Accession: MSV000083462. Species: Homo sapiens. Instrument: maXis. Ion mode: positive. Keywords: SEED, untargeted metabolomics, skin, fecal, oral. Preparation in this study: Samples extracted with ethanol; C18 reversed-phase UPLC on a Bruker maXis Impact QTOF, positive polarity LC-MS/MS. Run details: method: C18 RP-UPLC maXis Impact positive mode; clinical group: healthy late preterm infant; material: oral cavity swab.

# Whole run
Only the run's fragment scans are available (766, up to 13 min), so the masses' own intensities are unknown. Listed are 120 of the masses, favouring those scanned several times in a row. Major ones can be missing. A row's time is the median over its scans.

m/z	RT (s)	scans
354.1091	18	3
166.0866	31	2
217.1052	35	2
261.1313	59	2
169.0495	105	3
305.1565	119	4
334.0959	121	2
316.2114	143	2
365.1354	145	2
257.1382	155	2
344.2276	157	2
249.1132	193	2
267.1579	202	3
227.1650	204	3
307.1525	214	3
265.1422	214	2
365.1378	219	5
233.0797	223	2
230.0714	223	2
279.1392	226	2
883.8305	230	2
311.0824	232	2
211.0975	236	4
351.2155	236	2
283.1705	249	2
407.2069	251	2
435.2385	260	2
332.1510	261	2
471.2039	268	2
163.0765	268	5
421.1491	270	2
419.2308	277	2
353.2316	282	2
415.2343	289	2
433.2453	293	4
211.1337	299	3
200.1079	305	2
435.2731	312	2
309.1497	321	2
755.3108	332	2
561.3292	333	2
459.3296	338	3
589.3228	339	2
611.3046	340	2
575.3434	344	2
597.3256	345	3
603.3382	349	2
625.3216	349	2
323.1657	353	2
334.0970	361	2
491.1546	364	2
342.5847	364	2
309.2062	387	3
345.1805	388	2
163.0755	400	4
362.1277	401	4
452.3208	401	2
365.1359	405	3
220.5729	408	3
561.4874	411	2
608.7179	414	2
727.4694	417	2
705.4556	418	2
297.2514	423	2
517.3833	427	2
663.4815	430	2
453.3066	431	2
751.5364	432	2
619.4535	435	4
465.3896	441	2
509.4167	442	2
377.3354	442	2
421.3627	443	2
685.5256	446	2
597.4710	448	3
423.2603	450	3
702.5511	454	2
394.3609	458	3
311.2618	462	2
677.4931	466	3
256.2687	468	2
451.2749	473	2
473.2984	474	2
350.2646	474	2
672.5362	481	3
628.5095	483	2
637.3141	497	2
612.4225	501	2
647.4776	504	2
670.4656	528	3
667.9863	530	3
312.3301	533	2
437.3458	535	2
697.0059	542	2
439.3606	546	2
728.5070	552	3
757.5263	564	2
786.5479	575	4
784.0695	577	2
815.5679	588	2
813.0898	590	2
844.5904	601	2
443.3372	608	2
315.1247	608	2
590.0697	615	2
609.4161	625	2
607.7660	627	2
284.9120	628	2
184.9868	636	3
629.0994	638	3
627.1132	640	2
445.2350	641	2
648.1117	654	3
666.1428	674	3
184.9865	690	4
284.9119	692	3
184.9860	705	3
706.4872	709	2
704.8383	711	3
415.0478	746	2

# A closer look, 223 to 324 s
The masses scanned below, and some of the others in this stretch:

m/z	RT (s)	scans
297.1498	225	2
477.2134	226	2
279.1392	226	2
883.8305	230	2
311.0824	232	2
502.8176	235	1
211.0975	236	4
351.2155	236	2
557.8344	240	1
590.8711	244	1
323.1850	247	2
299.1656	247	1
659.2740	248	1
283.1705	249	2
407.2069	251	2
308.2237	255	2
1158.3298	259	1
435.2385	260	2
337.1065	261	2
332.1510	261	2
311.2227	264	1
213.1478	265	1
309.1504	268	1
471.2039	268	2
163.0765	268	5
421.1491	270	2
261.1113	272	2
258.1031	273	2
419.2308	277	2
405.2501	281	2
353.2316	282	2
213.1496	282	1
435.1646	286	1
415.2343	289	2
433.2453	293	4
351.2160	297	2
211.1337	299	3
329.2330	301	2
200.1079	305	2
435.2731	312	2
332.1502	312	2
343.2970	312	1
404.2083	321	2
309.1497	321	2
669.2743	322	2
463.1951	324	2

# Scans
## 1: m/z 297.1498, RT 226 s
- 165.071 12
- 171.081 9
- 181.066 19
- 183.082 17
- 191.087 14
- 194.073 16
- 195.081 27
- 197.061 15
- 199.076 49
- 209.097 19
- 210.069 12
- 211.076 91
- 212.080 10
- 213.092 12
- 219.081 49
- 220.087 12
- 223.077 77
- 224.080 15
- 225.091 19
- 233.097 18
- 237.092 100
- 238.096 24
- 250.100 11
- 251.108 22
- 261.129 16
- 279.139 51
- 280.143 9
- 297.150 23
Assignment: The ion is C19H21O3+. (p = 1.00).
Peak formulas, by exact mass:
- 165.071 C13H9+
- 171.081 C12H11O+
- 181.066 C13H9O+
- 191.087 C15H11+
- 194.073 C14H10O+•
- 195.081 C14H11O+
- 197.061 C13H9O2+
- 199.076 C13H11O2+ loss of C6H10O
- 209.097 C15H13O+ loss of C4H8O2
- 210.069 C14H10O2+•
- 211.076 C14H11O2+ loss of C5H10O
- 213.092 C14H13O2+ loss of C5H8O
- 219.081 C16H11O+
- 223.077 C15H11O2+ loss of C4H10O
- 225.091 C15H13O2+ loss of C4H8O
- 233.097 C17H13O+
- 237.092 C16H13O2+ loss of C3H8O
- 250.100 C17H14O2+•
- 251.108 C17H15O2+ loss of C2H6O
- 261.129 C19H17O+ loss of 2 H2O
- 279.139 C19H19O2+ loss of H2O
- 297.150 precursor

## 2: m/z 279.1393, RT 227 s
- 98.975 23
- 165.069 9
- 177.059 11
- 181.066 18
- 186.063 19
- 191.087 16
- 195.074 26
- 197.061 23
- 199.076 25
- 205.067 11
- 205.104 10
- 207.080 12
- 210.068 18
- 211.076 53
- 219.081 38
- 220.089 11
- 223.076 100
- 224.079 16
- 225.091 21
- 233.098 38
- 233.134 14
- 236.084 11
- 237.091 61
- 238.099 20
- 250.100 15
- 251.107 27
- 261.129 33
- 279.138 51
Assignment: The ion is C19H19O2+. (p = 1.00).
Peak formulas, by exact mass:
- 165.069 C13H9+
- 181.066 C13H9O+ loss of C6H10O
- 191.087 C15H11+ loss of C4H8O2
- 197.061 C13H9O2+ loss of C6H10
- 199.076 C13H11O2+ loss of C6H8
- 207.080 C15H11O+ loss of C4H8O
- 210.068 C14H10O2+•
- 211.076 C14H11O2+ loss of C5H8
- 219.081 C16H11O+ loss of C3H8O
- 220.089 C16H12O+•
- 223.076 C15H11O2+ loss of C4H8
- 225.091 C15H13O2+ loss of C4H6
- 233.134 C18H17+ loss of CH2O2
- 236.084 C16H12O2+•
- 237.091 C16H13O2+ loss of C3H6
- 238.099 C16H14O2+•
- 250.100 C17H14O2+•
- 251.107 C17H15O2+ loss of C2H4
- 261.129 C19H17O+ loss of H2O
- 279.138 precursor

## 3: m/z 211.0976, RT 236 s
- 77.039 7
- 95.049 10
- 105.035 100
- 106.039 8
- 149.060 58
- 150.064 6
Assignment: The ion is C11H15O4+. A better scan would help confirm this.

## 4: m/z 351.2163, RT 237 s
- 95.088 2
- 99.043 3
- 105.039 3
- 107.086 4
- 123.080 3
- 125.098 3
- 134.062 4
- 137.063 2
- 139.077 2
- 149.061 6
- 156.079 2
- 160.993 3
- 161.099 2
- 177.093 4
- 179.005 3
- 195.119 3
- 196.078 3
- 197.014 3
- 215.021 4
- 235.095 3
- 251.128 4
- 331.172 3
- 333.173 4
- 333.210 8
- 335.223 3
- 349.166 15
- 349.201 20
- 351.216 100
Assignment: Best ion formula, uncertain: C20H31O5+.

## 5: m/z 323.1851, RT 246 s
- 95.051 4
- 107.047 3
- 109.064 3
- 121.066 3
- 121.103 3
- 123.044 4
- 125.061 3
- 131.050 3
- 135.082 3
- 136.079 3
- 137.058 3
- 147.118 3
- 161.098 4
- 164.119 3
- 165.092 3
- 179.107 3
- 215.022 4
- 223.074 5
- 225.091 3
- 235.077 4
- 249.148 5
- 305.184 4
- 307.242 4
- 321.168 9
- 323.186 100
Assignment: Best ion formula, uncertain: C18H27O5+.

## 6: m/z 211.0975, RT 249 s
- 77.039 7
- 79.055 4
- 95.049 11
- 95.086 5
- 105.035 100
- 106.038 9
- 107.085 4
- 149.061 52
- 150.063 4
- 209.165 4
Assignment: The ion is C11H15O4+. A better scan would help confirm this.

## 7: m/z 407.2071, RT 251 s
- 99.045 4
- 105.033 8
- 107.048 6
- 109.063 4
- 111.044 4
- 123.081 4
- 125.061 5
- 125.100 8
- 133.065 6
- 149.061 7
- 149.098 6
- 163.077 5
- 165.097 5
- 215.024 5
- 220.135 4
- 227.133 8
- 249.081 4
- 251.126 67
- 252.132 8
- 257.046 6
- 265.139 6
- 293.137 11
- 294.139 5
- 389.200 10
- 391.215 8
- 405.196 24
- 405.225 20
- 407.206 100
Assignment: Best ion formula, uncertain: C22H31O7+. A better scan would help confirm this.

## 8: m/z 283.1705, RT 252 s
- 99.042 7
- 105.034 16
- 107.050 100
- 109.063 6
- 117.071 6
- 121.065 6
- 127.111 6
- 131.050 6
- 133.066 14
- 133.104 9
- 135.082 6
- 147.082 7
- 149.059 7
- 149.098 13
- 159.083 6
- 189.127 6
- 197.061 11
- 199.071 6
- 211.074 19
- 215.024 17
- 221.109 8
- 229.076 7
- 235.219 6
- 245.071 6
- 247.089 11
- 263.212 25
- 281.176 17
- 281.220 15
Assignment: Best ion formula, uncertain: C19H23O2+. A better scan would help confirm this.

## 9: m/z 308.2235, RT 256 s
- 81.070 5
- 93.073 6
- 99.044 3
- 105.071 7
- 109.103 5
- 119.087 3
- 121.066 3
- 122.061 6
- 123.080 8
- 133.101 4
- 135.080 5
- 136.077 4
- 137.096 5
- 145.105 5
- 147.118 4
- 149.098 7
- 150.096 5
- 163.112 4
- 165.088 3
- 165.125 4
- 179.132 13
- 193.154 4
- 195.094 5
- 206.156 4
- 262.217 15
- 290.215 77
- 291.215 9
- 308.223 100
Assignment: The ion is C18H30NO3+. A better scan would help confirm this.

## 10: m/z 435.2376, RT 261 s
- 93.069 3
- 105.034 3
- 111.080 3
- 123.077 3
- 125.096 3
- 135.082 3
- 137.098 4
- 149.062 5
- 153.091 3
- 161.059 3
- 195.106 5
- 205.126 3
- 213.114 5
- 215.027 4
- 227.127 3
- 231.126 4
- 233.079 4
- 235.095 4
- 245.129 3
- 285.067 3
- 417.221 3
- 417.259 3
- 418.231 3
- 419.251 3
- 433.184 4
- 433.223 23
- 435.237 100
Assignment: Best ion formula, uncertain: C24H35O7+.

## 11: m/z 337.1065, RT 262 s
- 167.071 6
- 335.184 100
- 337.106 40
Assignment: Best ion formula, uncertain: C18H18NaO5+. A better scan would help confirm this. Much of the strong signal is not assigned to this ion.

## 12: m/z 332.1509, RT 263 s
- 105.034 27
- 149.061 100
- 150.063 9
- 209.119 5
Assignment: Likely Diethylene glycol dibenzoate, O=C(OCCOCCOC(=O)c1ccccc1)c1ccccc1 (C18H18O5, [M+NH4]+). (p = 0.85). Likely class: Benzene and substituted derivatives. A better scan would help confirm this.
Ranked candidates for C18H18O5 [M+NH4]+:
- Diethylene glycol dibenzoate, O=C(OCCOCCOC(=O)c1ccccc1)c1ccccc1: 85%
- none of these: 15%
Peak formulas, by exact mass:
- 105.034 C7H5O+ benzoyl
- 149.061 C9H9O2+ (piece *CCOC(=O)c1ccccc1)

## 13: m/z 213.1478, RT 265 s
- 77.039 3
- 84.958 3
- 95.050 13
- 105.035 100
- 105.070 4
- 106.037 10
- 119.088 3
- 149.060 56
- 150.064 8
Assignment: Best ion formula, uncertain: C12H21O3+. This spectrum alone may not be enough to confirm it.

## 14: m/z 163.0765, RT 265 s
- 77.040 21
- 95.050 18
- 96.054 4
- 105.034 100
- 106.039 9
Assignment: The ion is C10H11O2+. (p = 1.00).
Ranked candidates:
- Allyl benzoate, C=CCOC(=O)c1ccccc1 as [M+H]+: 20%
- Benzoylacetone, CC(=O)CC(=O)c1ccccc1 as [M+H]+: 11%
- 3-hydroxypropyl benzoate, O=C(OCCCO)c1ccccc1 as [M+H-H2O]+: 6%
- none of these: 63%
Peak formulas, by exact mass:
- 95.050 C6H7O+ loss of C4H4O
- 105.034 C7H5O+ loss of C3H6O

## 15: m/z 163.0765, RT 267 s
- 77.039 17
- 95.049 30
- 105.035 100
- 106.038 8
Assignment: Best ion formula, uncertain: C10H11O2+. A better scan would help confirm this. Much of the strong signal is not assigned to this ion.

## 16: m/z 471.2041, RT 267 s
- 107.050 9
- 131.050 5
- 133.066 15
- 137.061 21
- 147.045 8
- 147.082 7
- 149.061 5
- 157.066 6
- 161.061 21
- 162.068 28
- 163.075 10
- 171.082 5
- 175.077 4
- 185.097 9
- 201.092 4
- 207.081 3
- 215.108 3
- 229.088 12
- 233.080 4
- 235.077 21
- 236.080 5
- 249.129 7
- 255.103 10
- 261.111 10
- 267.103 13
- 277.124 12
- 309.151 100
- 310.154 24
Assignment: Mass differences fit C6H10O5 to 309.151. Fragments with one fitting formula: 107.050 C7H7O+.

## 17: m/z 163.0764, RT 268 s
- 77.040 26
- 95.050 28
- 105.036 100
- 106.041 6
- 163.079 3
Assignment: Best ion formula, uncertain: C10H11O2+. A better scan would help confirm this. Much of the strong signal is not assigned to this ion.

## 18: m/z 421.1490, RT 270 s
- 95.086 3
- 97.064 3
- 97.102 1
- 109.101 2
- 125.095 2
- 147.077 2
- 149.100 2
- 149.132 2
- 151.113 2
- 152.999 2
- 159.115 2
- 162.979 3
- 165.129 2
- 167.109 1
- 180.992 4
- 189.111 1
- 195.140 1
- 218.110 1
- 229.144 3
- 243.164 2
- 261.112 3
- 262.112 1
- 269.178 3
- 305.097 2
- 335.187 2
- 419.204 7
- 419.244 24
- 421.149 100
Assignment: Best ion formula, uncertain: C19H26NaO9+. A better scan would help confirm this.

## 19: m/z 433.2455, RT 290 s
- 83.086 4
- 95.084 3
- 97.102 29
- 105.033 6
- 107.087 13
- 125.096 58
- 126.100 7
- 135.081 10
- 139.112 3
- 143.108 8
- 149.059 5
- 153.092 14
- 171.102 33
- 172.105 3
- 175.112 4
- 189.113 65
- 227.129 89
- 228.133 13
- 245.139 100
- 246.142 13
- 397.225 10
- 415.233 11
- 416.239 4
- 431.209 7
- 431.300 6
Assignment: Best ion formula, uncertain: C21H37O9+.
Peak formulas, by exact mass:
- 83.086 C6H11+
- 97.102 C7H13+
- 105.033 C7H5O+
- 125.096 C8H13O+
- 135.081 C9H11O+
- 149.059 C9H9O2+
- 171.102 C9H15O3+
- 189.113 C9H17O4+
- 227.129 C12H19O4+
- 245.139 C12H21O5+
- 415.233 C21H35O8+ loss of H2O

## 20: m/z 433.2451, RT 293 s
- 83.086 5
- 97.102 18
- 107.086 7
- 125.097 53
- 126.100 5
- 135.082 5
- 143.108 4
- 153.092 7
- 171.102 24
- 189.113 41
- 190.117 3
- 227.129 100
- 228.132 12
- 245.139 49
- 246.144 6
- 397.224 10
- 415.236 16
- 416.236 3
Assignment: Best ion formula, uncertain: C21H37O9+.
Peak formulas, by exact mass:
- 83.086 C6H11+
- 97.102 C7H13+
- 107.086 C8H11+
- 125.097 C8H13O+
- 153.092 C9H13O2+
- 171.102 C9H15O3+
- 189.113 C9H17O4+
- 227.129 C12H19O4+
- 245.139 C12H21O5+
- 397.224 C21H33O7+ loss of 2 H2O

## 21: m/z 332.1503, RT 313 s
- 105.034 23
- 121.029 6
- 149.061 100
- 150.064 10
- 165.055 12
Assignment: Best structure, with high confidence: Diethylene glycol dibenzoate, O=C(OCCOCCOC(=O)c1ccccc1)c1ccccc1 (C18H18O5, [M+NH4]+). (p = 0.97). Likely class: Benzene and substituted derivatives.
Ranked candidates for C18H18O5 [M+NH4]+:
- Diethylene glycol dibenzoate, O=C(OCCOCCOC(=O)c1ccccc1)c1ccccc1: 97%
- none of these: 3%
Peak formulas, by exact mass:
- 105.034 C7H5O+ benzoyl
- 149.061 C9H9O2+ (piece *CCOC(=O)c1ccccc1)
- 165.055 C9H9O3+ (piece *OCCOC(=O)c1ccccc1)

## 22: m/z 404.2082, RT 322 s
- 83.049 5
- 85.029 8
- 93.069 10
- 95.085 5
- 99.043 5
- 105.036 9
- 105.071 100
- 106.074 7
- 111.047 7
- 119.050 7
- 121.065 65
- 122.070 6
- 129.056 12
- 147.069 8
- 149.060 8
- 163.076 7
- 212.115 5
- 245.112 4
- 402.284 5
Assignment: C22H30NO6+; most likely C22H26O6 as [M+NH4]+. No structure assigned. (p = 0.94).
Ranked candidates for C22H26O6 [M+NH4]+:
- Cc1ccc(C2OC3COC(c4ccc(C)cc4)OC3C(C(O)CO)O2)cc1: 47%
- Cc1ccc(C2OCC(C(O)C(O)C3COC(c4ccc(C)cc4)O3)O2)cc1: 9%
- Cc1ccccc1C1OC2COC(c3ccccc3C)OC2C(C(O)CO)O1: 4%
- Cc1ccc(C2OCC(C3OC(c4ccc(C)cc4)OC3C(O)CO)O2)cc1: 3%
- none of these: 37%
Peak formulas, by exact mass:
- 83.049 C5H7O+
- 85.029 C4H5O2+
- 95.085 C7H11+
- 99.043 C5H7O2+
- 105.071 C8H9+
- 119.050 C8H7O+
- 121.065 C8H9O+
- 149.060 C9H9O2+

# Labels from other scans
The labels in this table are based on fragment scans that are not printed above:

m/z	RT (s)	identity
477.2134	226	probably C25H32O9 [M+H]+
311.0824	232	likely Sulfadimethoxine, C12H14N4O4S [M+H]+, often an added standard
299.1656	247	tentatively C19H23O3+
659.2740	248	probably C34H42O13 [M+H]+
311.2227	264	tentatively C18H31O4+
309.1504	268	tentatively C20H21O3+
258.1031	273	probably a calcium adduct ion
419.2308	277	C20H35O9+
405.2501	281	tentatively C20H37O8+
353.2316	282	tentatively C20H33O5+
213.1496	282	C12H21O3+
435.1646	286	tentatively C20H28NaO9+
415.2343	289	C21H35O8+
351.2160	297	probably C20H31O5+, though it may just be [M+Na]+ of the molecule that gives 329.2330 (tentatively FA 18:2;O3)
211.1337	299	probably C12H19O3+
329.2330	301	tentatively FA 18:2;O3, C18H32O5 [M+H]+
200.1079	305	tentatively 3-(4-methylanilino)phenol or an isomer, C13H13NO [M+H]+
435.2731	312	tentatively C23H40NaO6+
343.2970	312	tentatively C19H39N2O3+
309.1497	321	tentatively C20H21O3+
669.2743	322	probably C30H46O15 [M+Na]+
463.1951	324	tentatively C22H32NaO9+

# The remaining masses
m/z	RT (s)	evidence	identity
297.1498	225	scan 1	C19H21O3+
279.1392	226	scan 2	C19H19O2+
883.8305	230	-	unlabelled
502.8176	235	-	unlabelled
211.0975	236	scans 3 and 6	probably C11H15O4+
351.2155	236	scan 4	tentatively C20H31O5+
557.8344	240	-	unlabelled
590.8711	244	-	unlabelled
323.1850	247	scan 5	tentatively C18H27O5+
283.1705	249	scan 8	tentatively C19H23O2+
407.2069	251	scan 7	tentatively C22H31O7+
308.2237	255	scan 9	probably C18H30NO3+
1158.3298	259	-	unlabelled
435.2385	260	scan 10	tentatively C24H35O7+
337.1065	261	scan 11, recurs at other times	tentatively C18H18NaO5+ (the spectrum may be mixed) (perhaps background, or a peak's tail)
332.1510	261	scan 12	likely Diethylene glycol dibenzoate, C18H18O5 [M+NH4]+, usually a lab contaminant
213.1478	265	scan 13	tentatively C12H21O3+
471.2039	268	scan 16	unlabelled
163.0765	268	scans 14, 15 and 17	C10H11O2+
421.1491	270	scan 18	tentatively C19H26NaO9+
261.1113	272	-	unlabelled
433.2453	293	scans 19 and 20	tentatively C21H37O9+
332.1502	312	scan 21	Diethylene glycol dibenzoate, C18H18O5 [M+NH4]+, usually a lab contaminant
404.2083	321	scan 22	probably C22H26O6 [M+NH4]+